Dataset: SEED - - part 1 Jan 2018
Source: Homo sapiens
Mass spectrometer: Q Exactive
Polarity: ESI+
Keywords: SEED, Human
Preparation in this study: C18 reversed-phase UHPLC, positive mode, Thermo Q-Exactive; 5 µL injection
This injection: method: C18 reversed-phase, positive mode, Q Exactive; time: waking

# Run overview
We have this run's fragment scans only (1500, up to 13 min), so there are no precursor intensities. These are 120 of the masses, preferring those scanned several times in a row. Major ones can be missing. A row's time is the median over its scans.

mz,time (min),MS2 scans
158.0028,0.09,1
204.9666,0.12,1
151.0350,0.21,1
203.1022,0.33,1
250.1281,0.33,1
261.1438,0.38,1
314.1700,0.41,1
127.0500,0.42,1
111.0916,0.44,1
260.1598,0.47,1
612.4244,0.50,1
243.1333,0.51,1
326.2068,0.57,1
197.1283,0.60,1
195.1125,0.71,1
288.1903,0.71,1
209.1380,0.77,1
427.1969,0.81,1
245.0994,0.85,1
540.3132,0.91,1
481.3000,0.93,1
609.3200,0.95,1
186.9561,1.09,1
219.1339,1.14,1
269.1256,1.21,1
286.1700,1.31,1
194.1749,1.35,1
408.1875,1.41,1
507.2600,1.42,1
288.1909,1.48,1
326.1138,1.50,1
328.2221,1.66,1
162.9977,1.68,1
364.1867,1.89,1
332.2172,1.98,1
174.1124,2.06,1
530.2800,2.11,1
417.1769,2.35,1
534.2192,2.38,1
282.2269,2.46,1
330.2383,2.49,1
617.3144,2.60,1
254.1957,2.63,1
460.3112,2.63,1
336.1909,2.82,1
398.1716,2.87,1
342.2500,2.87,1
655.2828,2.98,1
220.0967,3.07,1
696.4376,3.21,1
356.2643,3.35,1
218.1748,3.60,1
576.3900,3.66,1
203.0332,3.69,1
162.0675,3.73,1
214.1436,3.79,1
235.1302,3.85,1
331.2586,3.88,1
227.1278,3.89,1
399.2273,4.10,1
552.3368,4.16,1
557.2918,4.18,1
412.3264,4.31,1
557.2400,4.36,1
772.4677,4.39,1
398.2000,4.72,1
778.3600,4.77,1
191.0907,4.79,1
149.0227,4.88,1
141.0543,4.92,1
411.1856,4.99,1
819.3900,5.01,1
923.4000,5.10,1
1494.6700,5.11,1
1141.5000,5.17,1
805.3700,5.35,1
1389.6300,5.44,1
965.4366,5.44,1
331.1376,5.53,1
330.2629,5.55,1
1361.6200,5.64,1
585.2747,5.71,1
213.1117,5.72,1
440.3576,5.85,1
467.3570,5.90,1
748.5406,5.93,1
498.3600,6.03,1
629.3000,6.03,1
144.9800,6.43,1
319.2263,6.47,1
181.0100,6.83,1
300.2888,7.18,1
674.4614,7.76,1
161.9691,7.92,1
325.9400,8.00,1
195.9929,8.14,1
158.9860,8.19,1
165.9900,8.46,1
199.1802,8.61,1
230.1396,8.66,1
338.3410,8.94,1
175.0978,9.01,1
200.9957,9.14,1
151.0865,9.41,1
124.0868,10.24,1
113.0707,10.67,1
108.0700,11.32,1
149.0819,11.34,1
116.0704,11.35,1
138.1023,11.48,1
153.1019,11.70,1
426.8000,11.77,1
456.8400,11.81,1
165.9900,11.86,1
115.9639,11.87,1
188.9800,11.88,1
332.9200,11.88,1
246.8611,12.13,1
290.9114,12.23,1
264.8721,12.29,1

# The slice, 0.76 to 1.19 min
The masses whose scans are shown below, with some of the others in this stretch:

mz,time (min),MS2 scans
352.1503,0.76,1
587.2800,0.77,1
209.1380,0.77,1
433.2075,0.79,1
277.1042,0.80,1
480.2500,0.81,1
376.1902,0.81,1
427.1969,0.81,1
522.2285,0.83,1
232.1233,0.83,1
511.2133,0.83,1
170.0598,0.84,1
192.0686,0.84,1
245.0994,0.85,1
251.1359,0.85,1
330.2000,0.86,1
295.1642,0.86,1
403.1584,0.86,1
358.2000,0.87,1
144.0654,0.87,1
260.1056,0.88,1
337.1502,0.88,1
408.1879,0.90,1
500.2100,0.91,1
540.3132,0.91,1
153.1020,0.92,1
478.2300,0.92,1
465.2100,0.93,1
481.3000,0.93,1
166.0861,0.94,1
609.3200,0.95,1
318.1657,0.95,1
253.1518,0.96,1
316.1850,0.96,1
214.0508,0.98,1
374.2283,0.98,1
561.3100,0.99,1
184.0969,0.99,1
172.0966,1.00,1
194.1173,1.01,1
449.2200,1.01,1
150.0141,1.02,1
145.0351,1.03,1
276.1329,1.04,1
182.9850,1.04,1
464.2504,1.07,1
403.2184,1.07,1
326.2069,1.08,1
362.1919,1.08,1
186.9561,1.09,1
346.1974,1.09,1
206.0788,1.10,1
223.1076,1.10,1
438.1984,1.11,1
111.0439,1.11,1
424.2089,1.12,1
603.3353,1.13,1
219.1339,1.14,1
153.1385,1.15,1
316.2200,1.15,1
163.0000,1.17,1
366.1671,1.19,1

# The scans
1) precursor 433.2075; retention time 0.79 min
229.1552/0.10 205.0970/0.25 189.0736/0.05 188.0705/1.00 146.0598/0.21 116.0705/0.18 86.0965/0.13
Tentatively CCC(C)C(N)C(=O)NC(CC(=O)O)C(=O)NC(Cc1c[nH]c2ccccc12)C(=O)O or a related isomer (C21H28N4O6, [M+H]+).
Annotated peaks:
- 229.1552 C11H21N2O3+
- 205.0970 C11H13N2O2+
- 188.0705 C11H10NO2+
- 146.0598 C9H8NO+
- 116.0705 C5H10NO2+
- 86.0965 C5H12N+

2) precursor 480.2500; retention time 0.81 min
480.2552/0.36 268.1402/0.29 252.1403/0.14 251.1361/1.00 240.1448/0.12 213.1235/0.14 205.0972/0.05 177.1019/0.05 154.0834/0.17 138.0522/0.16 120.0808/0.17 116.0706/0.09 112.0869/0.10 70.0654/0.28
Small ions: 120.0808 C8H10N+, 116.0706 C5H10NO2+, 112.0869 C5H10N3+, 70.0654 C4H8N+. Commonly read as 120.0808 (phenylalanine immonium), 70.0654 (proline immonium), though other structures fit. No formula scored well. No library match.

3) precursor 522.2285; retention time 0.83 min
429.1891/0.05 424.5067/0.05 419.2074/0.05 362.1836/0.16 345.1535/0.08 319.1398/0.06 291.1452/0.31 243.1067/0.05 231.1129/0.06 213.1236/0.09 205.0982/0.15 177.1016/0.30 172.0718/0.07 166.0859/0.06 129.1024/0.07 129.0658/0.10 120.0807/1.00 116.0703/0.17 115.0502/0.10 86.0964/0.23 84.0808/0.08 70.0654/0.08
Small ions: 129.1024 C6H13N2O+, 129.0658 C5H9N2O2+, 120.0807 C8H10N+, 116.0703 C5H10NO2+, 115.0502 C4H7N2O2+, 86.0964 C5H12N+, 84.0808 C5H10N+, 70.0654 C4H8N+. Commonly read as 120.0807 (phenylalanine immonium), 86.0964 (leucine or isoleucine immonium), though other structures fit. No formula scored well. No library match.

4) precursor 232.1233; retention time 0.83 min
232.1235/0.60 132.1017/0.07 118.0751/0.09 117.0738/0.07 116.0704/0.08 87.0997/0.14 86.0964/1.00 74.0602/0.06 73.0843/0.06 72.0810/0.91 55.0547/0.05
No formula scored well. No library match.

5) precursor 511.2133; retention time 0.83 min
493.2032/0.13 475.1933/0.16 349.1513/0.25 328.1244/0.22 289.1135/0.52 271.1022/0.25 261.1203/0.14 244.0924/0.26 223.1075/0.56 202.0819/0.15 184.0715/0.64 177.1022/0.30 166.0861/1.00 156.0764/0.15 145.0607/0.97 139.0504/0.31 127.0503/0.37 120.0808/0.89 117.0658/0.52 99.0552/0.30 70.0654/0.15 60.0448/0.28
Precursor loses H2O to 493.2032, 2 H2O to 475.1933. Small ions: 156.0764 C6H10N3O2+, 145.0607 C5H9N2O3+, 139.0504 C6H7N2O2+, 127.0503 C5H7N2O2+, 120.0808 C8H10N+, 117.0658 C4H9N2O2+, 99.0552 C4H7N2O+, 70.0654 C4H8N+, 60.0448 C2H6NO+. Commonly read as 120.0808 (phenylalanine immonium), though other structures fit. Formula candidates: C21H31N6O9+, score 0.21. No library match.

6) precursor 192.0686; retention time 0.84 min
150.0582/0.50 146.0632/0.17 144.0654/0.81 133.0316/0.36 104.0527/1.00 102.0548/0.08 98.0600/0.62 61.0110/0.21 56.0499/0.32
C7H13NO3S, seen as [M+H]+. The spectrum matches N-acetyl-dl-methionine, S(C)CCC(NC(C)=O)C(=O)O (MSI level 2). Alternative with the same formula: CCCC(=O)NC(CS)C(=O)O. Belongs to Carboxylic acids and derivatives.
Annotated peaks:
- 150.0582 C5H12NO2S+ (loss of C2H2O)
- 146.0632 C6H12NOS+ (loss of CH2O2)
- 144.0654 C6H10NO3+ (loss of CH4S)
- 133.0316 C5H9O2S+ (loss of C2H5NO)
- 104.0527 C4H10NS+ (loss of C3H4O3)
- 102.0548 C4H8NO2+ (loss of C3H6OS)
- 98.0600 C5H8NO+ (loss of C2H6O2S)
- 61.0110 C2H5S+ (loss of C5H9NO3)
- 56.0499 C3H6N+ (loss of C4H8O3S)

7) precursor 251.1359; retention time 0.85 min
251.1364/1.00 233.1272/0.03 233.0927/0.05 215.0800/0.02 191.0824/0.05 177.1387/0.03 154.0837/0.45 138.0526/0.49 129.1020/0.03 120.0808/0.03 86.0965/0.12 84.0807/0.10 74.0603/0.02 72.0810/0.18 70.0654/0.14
Tentative composition C11H20N2NaO3+. Class: Carboxylic acids and derivatives.
Annotated peaks:
- 251.1364 precursor
- 177.1387 C11H17N2+
- 154.0837 C6H13NNaO2+ (loss of C5H7NO)
- 138.0526 C5H9NNaO2+ (loss of C6H11NO)
- 129.1020 C6H13N2O+ (loss of C5H7NaO2)
- 120.0808 C8H10N+
- 86.0965 C5H12N+ (loss of C6H8NNaO3)
- 84.0807 C5H10N+ (loss of C6H10NNaO3)
- 74.0603 C3H8NO+ (loss of C8H12NNaO2)
- 72.0810 C4H10N+ (loss of C7H10NNaO3)
- 70.0654 C4H8N+ (loss of C7H12NNaO3)

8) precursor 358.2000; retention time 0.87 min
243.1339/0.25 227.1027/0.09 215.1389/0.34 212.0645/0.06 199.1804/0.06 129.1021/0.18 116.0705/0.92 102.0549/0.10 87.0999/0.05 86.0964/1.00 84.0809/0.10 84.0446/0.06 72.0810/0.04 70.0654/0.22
Small ions: 129.1021 C6H13N2O+, 116.0705 C5H10NO2+, 102.0549 C4H8NO2+, 86.0964 C5H12N+, 84.0809 C5H10N+, 84.0446 C4H6NO+, 70.0654 C4H8N+. Commonly read as 86.0964 (leucine or isoleucine immonium), 70.0654 (proline immonium), though other structures fit. No formula scored well. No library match.

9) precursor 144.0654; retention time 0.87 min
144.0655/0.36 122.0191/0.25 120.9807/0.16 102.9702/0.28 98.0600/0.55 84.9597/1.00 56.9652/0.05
Composition C6H10NO3+; not identified further. May be an in-source fragment. Much of the strong signal is not assigned to this ion.

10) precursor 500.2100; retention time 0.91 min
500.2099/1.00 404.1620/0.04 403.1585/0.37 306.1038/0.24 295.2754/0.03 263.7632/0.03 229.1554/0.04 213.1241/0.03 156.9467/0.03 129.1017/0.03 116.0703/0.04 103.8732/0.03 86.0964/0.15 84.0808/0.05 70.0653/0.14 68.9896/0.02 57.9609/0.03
Likely formula C22H31N5O7 ([M+Na]+, ion C22H31N5NaO7+).
Ranked candidates for C22H31N5O7 [M+Na]+:
- 0.07 O=C1CCC(C(=O)NCC(=O)N2CCCC2C(=O)N2CCCC2C(=O)N2CCCC2C(=O)O)N1 (in silico)
- 0.06 O=C1CCC(C(=O)N2CCCC2C(=O)NCC(=O)N2CCCC2C(=O)N2CCCC2C(=O)O)N1 (in silico)
- 0.87 not listed
Annotated peaks:
- 500.2099 precursor
- 403.1585 C17H24N4NaO6+ (loss of C5H7NO)
- 306.1038 C9H16N5O7+ (loss of C13H15Na)
- 129.1017 C6H13N2O+
- 116.0703 C5H10NO2+
- 86.0964 C5H12N+
- 84.0808 C5H10N+
- 70.0653 C4H8N+

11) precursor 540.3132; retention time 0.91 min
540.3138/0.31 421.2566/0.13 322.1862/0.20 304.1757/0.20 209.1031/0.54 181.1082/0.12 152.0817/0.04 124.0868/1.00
Likely formula C24H41N7O7 ([M+H]+, ion C24H42N7O7+).
Annotated peaks:
- 540.3138 precursor
- 209.1031 C9H13N4O2+
- 181.1082 C8H13N4O+
- 152.0817 C7H10N3O+
- 124.0868 C6H10N3+

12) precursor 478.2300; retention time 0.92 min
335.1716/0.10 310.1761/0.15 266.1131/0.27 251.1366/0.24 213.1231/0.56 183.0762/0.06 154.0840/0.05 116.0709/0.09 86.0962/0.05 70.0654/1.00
Likely formula C22H31N5O7 ([M+H]+, ion C22H32N5O7+).
Ranked candidates for C22H31N5O7 [M+H]+:
- 0.20 O=C1CCC(C(=O)NCC(=O)N2CCCC2C(=O)N2CCCC2C(=O)N2CCCC2C(=O)O)N1 (in silico)
- 0.80 not listed
Annotated peaks:
- 335.1716 C16H23N4O4+ (loss of C6H9NO3)
- 310.1761 C15H24N3O4+ (loss of C7H8N2O3)
- 266.1131 C12H16N3O4+
- 213.1231 C10H17N2O3+
- 183.0762 C8H11N2O3+
- 116.0709 C5H10NO2+
- 86.0962 C5H12N+
- 70.0654 C4H8N+

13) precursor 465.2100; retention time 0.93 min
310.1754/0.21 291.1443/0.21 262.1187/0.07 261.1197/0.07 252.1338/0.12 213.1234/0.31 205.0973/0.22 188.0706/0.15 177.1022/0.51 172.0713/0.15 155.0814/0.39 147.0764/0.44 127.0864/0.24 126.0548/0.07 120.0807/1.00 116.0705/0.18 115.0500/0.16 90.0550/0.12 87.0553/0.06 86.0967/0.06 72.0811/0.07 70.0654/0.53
Small ions: 172.0713 C6H10N3O3+, 155.0814 C7H11N2O2+, 147.0764 C5H11N2O3+, 127.0864 C6H11N2O+, 126.0548 C6H8NO2+, 120.0807 C8H10N+, 116.0705 C5H10NO2+, 115.0500 C4H7N2O2+, 90.0550 C3H8NO2+, 87.0553 C3H7N2O+, 86.0967 C5H12N+, 72.0811 C4H10N+, 70.0654 C4H8N+. Commonly read as 120.0807 (phenylalanine immonium), 70.0654 (proline immonium), though other structures fit. Formula candidates: C23H30N4NaO5+, score 0.09. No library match.

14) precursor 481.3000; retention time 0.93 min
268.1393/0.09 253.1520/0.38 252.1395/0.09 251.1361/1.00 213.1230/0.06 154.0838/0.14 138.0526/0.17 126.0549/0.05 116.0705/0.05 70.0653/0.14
Small ions: 116.0705 C5H10NO2+, 70.0653 C4H8N+. No formula scored well. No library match.

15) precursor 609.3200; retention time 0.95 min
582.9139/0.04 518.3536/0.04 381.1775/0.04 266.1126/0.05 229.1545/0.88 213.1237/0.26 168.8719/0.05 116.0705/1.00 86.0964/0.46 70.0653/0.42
Small ions: 116.0705 C5H10NO2+, 86.0964 C5H12N+, 70.0653 C4H8N+. Commonly read as 86.0964 (leucine or isoleucine immonium), 70.0653 (proline immonium), though other structures fit. Formula candidates: C31H49N2O8S+, score 0.15. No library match.

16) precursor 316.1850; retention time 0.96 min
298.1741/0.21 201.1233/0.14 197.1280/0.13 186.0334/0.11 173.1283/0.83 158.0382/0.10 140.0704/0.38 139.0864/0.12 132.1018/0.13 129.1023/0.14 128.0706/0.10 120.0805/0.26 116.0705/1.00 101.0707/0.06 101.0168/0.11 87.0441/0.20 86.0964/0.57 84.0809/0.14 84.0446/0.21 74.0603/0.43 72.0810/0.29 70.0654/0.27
Tentative composition C14H26N3O5+. Class: Carboxylic acids and derivatives.
Ranked candidates for C14H25N3O5 [M+H]+:
- 0.32 Thr-Val-Pro, CC(C)C(NC(=O)C(N)C(C)O)C(=O)N1CCCC1C(=O)O
- 0.11 Ser-Ile-Pro, CCC(C)C(NC(=O)C(N)CO)C(=O)N1CCCC1C(=O)O
- 0.07 Ser-Leu-Pro, CC(C)CC(NC(=O)C(N)CO)C(=O)N1CCCC1C(=O)O
- 0.07 Leu-Ser-Pro, CC(C)CC(N)C(=O)NC(CO)C(=O)N1CCCC1C(=O)O
- 0.05 Val-Thr-Pro, CC(C)C(N)C(=O)NC(C(=O)N1CCCC1C(=O)O)C(C)O
- 0.38 not listed
Annotated peaks:
- 201.1233 C9H17N2O3+ (loss of C5H9NO2)
- 197.1280 C10H17N2O2+ (loss of C4H9NO3)
- 173.1283 C8H17N2O2+ (loss of C6H9NO3)
- 140.0704 C7H10NO2+ (loss of C7H16N2O3)
- 139.0864 C7H11N2O+ (loss of C7H15NO4)
- 132.1018 C6H14NO2+ (loss of C8H12N2O3)
- 129.1023 C6H13N2O+ (loss of C8H13NO4)
- 128.0706 C6H10NO2+ (loss of C8H16N2O3)
- 120.0805 C8H10N+ (loss of C6H16N2O5)
- 116.0705 C5H10NO2+
- 101.0707 C4H9N2O+
- 87.0441 C4H7O2+
- 86.0964 C5H12N+
- 84.0809 C5H10N+
- 84.0446 C4H6NO+
- 74.0603 C3H8NO+
- 72.0810 C4H10N+
- 70.0654 C4H8N+

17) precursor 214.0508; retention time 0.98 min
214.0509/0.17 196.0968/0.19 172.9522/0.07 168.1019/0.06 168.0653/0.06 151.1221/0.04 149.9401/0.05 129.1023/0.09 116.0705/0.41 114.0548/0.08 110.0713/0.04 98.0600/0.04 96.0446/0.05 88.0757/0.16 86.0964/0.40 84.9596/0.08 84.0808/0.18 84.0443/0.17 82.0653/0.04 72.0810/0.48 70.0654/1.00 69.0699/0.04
Tentative composition C7H13NNaO3S+.
Ranked candidates for C7H13NO3S [M+Na]+:
- 0.20 N-acetyl-dl-methionine, CSCCC(NC(C)=O)C(=O)O
- 0.80 not listed
Annotated peaks:
- 214.0509 precursor
- 116.0705 C5H10NO2+ (loss of C2H3NaOS)
- 114.0548 C5H8NO2+ (loss of C2H5NaOS)
- 98.0600 C5H8NO+ (loss of C2H5NaO2S)
- 96.0446 C5H6NO+
- 88.0757 C4H10NO+ (loss of C3H3NaO2S)
- 86.0964 C5H12N+ (loss of C2HNaO3S)
- 84.0808 C5H10N+ (loss of C2H3NaO3S)
- 84.0443 C4H6NO+ (loss of C3H7NaO2S)
- 82.0653 C5H8N+ (loss of C2H5NaO3S)
- 72.0810 C4H10N+ (loss of C3H3NaO3S)
- 70.0654 C4H8N+ (loss of C3H5NaO3S)
- 69.0699 C5H9+ (loss of C2H4NNaO3S)

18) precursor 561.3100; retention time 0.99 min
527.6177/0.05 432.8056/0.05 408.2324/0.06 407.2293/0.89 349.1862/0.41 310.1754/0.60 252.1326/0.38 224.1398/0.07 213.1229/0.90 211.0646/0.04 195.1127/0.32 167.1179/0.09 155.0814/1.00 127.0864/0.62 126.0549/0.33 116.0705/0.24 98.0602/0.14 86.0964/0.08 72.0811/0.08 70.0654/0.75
Small ions: 167.1179 C9H15N2O+, 155.0814 C7H11N2O2+, 127.0864 C6H11N2O+, 126.0549 C6H8NO2+, 116.0705 C5H10NO2+, 98.0602 C5H8NO+, 86.0964 C5H12N+, 72.0811 C4H10N+, 70.0654 C4H8N+. Commonly read as 70.0654 (proline immonium), though other structures fit. Formula candidates: C29H45N4O5S+, score 0.08. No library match.

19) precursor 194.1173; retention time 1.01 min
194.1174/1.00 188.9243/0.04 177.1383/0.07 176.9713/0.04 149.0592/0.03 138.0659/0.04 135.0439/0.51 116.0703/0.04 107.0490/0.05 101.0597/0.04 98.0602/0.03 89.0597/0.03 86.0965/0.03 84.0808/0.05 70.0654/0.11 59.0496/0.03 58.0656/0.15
Composition C11H16NO2+; not identified further. May be an in-source fragment.
Annotated peaks:
- 194.1174 precursor
- 149.0592 C9H9O2+ (loss of C2H7N)
- 135.0439 C8H7O2+ (loss of C3H9N)
- 116.0703 C5H10NO2+ (loss of C6H6)
- 107.0490 C7H7O+ (loss of C4H9NO)
- 101.0597 C5H9O2+ (loss of C6H7N)
- 98.0602 C5H8NO+ (loss of C6H8O)
- 86.0965 C5H12N+ (loss of C6H4O2)
- 84.0808 C5H10N+ (loss of C6H6O2)
- 70.0654 C4H8N+ (loss of C7H8O2)
- 59.0496 C3H7O+ (loss of C8H9NO)
- 58.0656 C3H8N+ (loss of C8H8O2)

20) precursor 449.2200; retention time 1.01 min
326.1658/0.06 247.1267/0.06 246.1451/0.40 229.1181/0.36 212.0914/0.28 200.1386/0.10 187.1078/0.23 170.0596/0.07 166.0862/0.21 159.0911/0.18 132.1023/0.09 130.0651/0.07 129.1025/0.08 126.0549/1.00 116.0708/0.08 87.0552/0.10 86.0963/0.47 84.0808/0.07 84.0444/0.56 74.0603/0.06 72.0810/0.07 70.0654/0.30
Small ions: 159.0911 C10H11N2+, 132.1023 C6H14NO2+, 130.0651 C9H8N+, 129.1025 C6H13N2O+, 126.0549 C6H8NO2+, 116.0708 C5H10NO2+, 87.0552 C3H7N2O+, 86.0963 C5H12N+, 84.0808 C5H10N+, 84.0444 C4H6NO+, 74.0603 C3H8NO+, 72.0810 C4H10N+, 70.0654 C4H8N+. Commonly read as 159.0911 (tryptophan immonium), 86.0963 (leucine or isoleucine immonium), 84.0444 (glutamate or glutamine fragment), though other structures fit. No formula scored well. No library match.

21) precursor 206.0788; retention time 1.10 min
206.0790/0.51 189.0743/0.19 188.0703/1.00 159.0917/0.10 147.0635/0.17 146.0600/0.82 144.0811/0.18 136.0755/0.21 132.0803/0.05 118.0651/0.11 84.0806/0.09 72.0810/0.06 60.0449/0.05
Small ions: 136.0755 C8H10NO+, 84.0806 C5H10N+, 72.0810 C4H10N+. Commonly read as 136.0755 (tyrosine immonium), though other structures fit. No formula scored well. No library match.

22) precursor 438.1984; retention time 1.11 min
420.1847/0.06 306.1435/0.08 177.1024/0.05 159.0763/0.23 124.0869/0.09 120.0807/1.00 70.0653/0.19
Small ions: 159.0763 C6H11N2O3+, 124.0869 C6H10N3+, 120.0807 C8H10N+, 70.0653 C4H8N+. Commonly read as 120.0807 (phenylalanine immonium), 70.0653 (proline immonium), though other structures fit. Formula candidates: C19H28N5O7+, score 0.30. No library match.

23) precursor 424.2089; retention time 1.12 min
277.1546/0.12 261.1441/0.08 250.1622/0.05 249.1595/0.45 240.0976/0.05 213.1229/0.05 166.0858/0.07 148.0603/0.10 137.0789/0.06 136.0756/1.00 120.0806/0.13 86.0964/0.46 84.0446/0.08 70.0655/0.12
Tentatively Tyr-Leu-Glu, CC(C)CC(NC(=O)C(N)Cc1ccc(O)cc1)C(=O)NC(CCC(=O)O)C(=O)O or a related isomer (C20H29N3O7, [M+H]+). Class: Polypeptides.
Ranked candidates for C20H29N3O7 [M+H]+:
- 0.10 Tyr-Leu-Glu, CC(C)CC(NC(=O)C(N)Cc1ccc(O)cc1)C(=O)NC(CCC(=O)O)C(=O)O
- 0.04 Leu-Tyr-Glu, CC(C)CC(N)C(=O)NC(Cc1ccc(O)cc1)C(=O)NC(CCC(=O)O)C(=O)O
- 0.04 Tyr-Ile-Glu, CCC(C)C(NC(=O)C(N)Cc1ccc(O)cc1)C(=O)NC(CCC(=O)O)C(=O)O
- 0.82 not listed
Annotated peaks:
- 277.1546 C15H21N2O3+ (loss of C5H9NO4)
- 261.1441 C11H21N2O5+ (loss of C9H9NO2)
- 249.1595 C14H21N2O2+ (loss of C6H9NO5)
- 240.0976 C10H14N3O4+ (loss of C10H16O3)
- 213.1229 C10H17N2O3+
- 166.0858 C9H12NO2+
- 148.0603 C5H10NO4+
- 136.0756 C8H10NO+
- 120.0806 C8H10N+
- 86.0964 C5H12N+
- 84.0446 C4H6NO+
- 70.0655 C4H8N+

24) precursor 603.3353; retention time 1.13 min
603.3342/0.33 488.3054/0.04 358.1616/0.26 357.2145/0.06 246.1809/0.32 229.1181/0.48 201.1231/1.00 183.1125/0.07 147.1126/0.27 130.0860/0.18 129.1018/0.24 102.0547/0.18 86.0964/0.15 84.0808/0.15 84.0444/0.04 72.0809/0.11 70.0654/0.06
Small ions: 147.1126 C6H15N2O2+, 130.0860 C6H12NO2+, 129.1018 C6H13N2O+, 102.0547 C4H8NO2+, 86.0964 C5H12N+, 84.0808 C5H10N+, 72.0809 C4H10N+, 70.0654 C4H8N+. Commonly read as 86.0964 (leucine or isoleucine immonium), 84.0808 (lysine or pipecolate immonium), though other structures fit. No formula scored well. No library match.

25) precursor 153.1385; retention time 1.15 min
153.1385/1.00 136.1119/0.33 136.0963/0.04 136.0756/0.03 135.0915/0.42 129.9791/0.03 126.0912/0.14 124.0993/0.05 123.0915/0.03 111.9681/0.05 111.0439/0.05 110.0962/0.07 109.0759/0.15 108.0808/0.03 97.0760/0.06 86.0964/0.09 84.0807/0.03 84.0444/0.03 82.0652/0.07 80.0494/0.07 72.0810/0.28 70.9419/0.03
Composition C9H17N2+; not identified further.
Annotated peaks:
- 153.1385 precursor
- 136.1119 C9H14N+ (loss of NH3)
- 123.0915 C7H11N2+ (loss of C2H6)
- 110.0962 C7H12N+ (loss of C2H5N)
- 109.0759 C6H9N2+ (loss of C3H8)
- 108.0808 C7H10N+ (loss of C2H7N)
- 97.0760 C5H9N2+ (loss of C4H8)
- 86.0964 C5H12N+ (loss of C4H5N)
- 84.0807 C5H10N+ (loss of C4H7N)
- 82.0652 C5H8N+ (loss of C4H9N)
- 80.0494 C5H6N+ (loss of C4H11N)
- 72.0810 C4H10N+ (loss of C5H7N)

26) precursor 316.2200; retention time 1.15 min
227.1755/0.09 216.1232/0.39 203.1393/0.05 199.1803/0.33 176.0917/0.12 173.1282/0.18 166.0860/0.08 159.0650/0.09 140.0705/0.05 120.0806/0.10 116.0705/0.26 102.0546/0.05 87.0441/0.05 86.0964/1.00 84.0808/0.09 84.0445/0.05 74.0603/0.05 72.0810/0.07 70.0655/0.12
Small ions: 116.0705 C5H10NO2+, 87.0441 C4H7O2+, 86.0964 C5H12N+, 84.0808 C5H10N+, 72.0810 C4H10N+, 70.0655 C4H8N+. Commonly read as 86.0964 (leucine or isoleucine immonium), though other structures fit. No formula scored well. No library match.

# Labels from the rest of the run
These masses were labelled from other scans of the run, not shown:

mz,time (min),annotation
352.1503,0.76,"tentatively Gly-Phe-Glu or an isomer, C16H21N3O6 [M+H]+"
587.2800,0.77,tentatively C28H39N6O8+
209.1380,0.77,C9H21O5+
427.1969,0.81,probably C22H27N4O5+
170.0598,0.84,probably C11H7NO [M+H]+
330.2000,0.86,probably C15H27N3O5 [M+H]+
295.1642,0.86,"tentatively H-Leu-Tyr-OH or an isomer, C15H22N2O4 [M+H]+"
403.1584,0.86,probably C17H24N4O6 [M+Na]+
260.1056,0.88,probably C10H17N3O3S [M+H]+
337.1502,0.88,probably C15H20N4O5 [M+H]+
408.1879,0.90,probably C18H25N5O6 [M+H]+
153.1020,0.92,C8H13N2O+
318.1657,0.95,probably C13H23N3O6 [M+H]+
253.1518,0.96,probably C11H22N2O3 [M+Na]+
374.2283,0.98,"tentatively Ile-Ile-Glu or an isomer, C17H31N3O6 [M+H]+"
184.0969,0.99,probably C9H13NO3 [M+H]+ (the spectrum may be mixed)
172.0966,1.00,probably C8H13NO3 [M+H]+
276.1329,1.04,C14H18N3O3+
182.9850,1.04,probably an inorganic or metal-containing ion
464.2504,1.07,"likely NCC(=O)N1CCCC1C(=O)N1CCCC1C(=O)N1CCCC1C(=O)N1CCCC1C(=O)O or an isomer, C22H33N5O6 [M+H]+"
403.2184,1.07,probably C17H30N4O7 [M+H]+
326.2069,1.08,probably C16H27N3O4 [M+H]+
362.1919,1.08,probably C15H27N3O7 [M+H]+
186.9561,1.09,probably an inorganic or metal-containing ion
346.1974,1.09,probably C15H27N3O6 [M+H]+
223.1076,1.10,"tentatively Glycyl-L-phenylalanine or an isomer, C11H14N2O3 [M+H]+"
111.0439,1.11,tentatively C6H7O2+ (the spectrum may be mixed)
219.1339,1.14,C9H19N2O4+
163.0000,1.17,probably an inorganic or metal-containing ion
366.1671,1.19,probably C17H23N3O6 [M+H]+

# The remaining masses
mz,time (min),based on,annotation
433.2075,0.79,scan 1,"tentatively CCC(C)C(N)C(=O)NC(CC(=O)O)C(=O)NC(Cc1c[nH]c2ccccc12)C(=O)O or an isomer, C21H28N4O6 [M+H]+"
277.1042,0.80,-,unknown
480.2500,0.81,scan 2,unknown
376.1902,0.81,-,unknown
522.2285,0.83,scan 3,unknown
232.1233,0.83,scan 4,unknown
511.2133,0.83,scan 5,unknown
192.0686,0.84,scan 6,"putatively N-acetyl-dl-methionine or an isomer, C7H13NO3S [M+H]+"
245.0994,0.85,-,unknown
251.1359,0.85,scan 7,tentatively C11H20N2NaO3+
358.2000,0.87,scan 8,unknown
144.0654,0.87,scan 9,probably C6H10NO3+ (the spectrum may be mixed)
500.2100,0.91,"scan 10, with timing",probably [M+Na]+ of the molecule that gives 478.2300 (C22H31N5O7)
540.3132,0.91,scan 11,probably C24H41N7O7 [M+H]+
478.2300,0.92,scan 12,probably C22H31N5O7 [M+H]+
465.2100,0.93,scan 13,unknown
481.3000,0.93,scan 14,unknown
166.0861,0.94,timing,probably [M+H-H2O]+ of the molecule that gives 184.0969 (C9H13NO3)
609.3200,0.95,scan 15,unknown
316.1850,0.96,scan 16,tentatively C14H26N3O5+
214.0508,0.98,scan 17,tentatively C7H13NNaO3S+
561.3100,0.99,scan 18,unknown
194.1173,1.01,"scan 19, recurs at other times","C11H16NO2+ (perhaps background, or a peak's tail)"
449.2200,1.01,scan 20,unknown
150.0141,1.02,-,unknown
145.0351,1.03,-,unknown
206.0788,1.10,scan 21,unknown
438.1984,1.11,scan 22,unknown
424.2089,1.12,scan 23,"tentatively Tyr-Leu-Glu or an isomer, C20H29N3O7 [M+H]+"
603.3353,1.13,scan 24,unknown
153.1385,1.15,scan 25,C9H17N2+
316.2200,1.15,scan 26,unknown

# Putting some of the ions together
- At 0.92 min, 2 masses probably come from one molecule, C22H31N5O7: 478.2300 [M+H]+ and 500.2100 [M+Na]+.
- At 0.99 min, 2 masses probably come from one molecule, C9H13NO3: 184.0969 [M+H]+ and 166.0861 [M+H-H2O]+.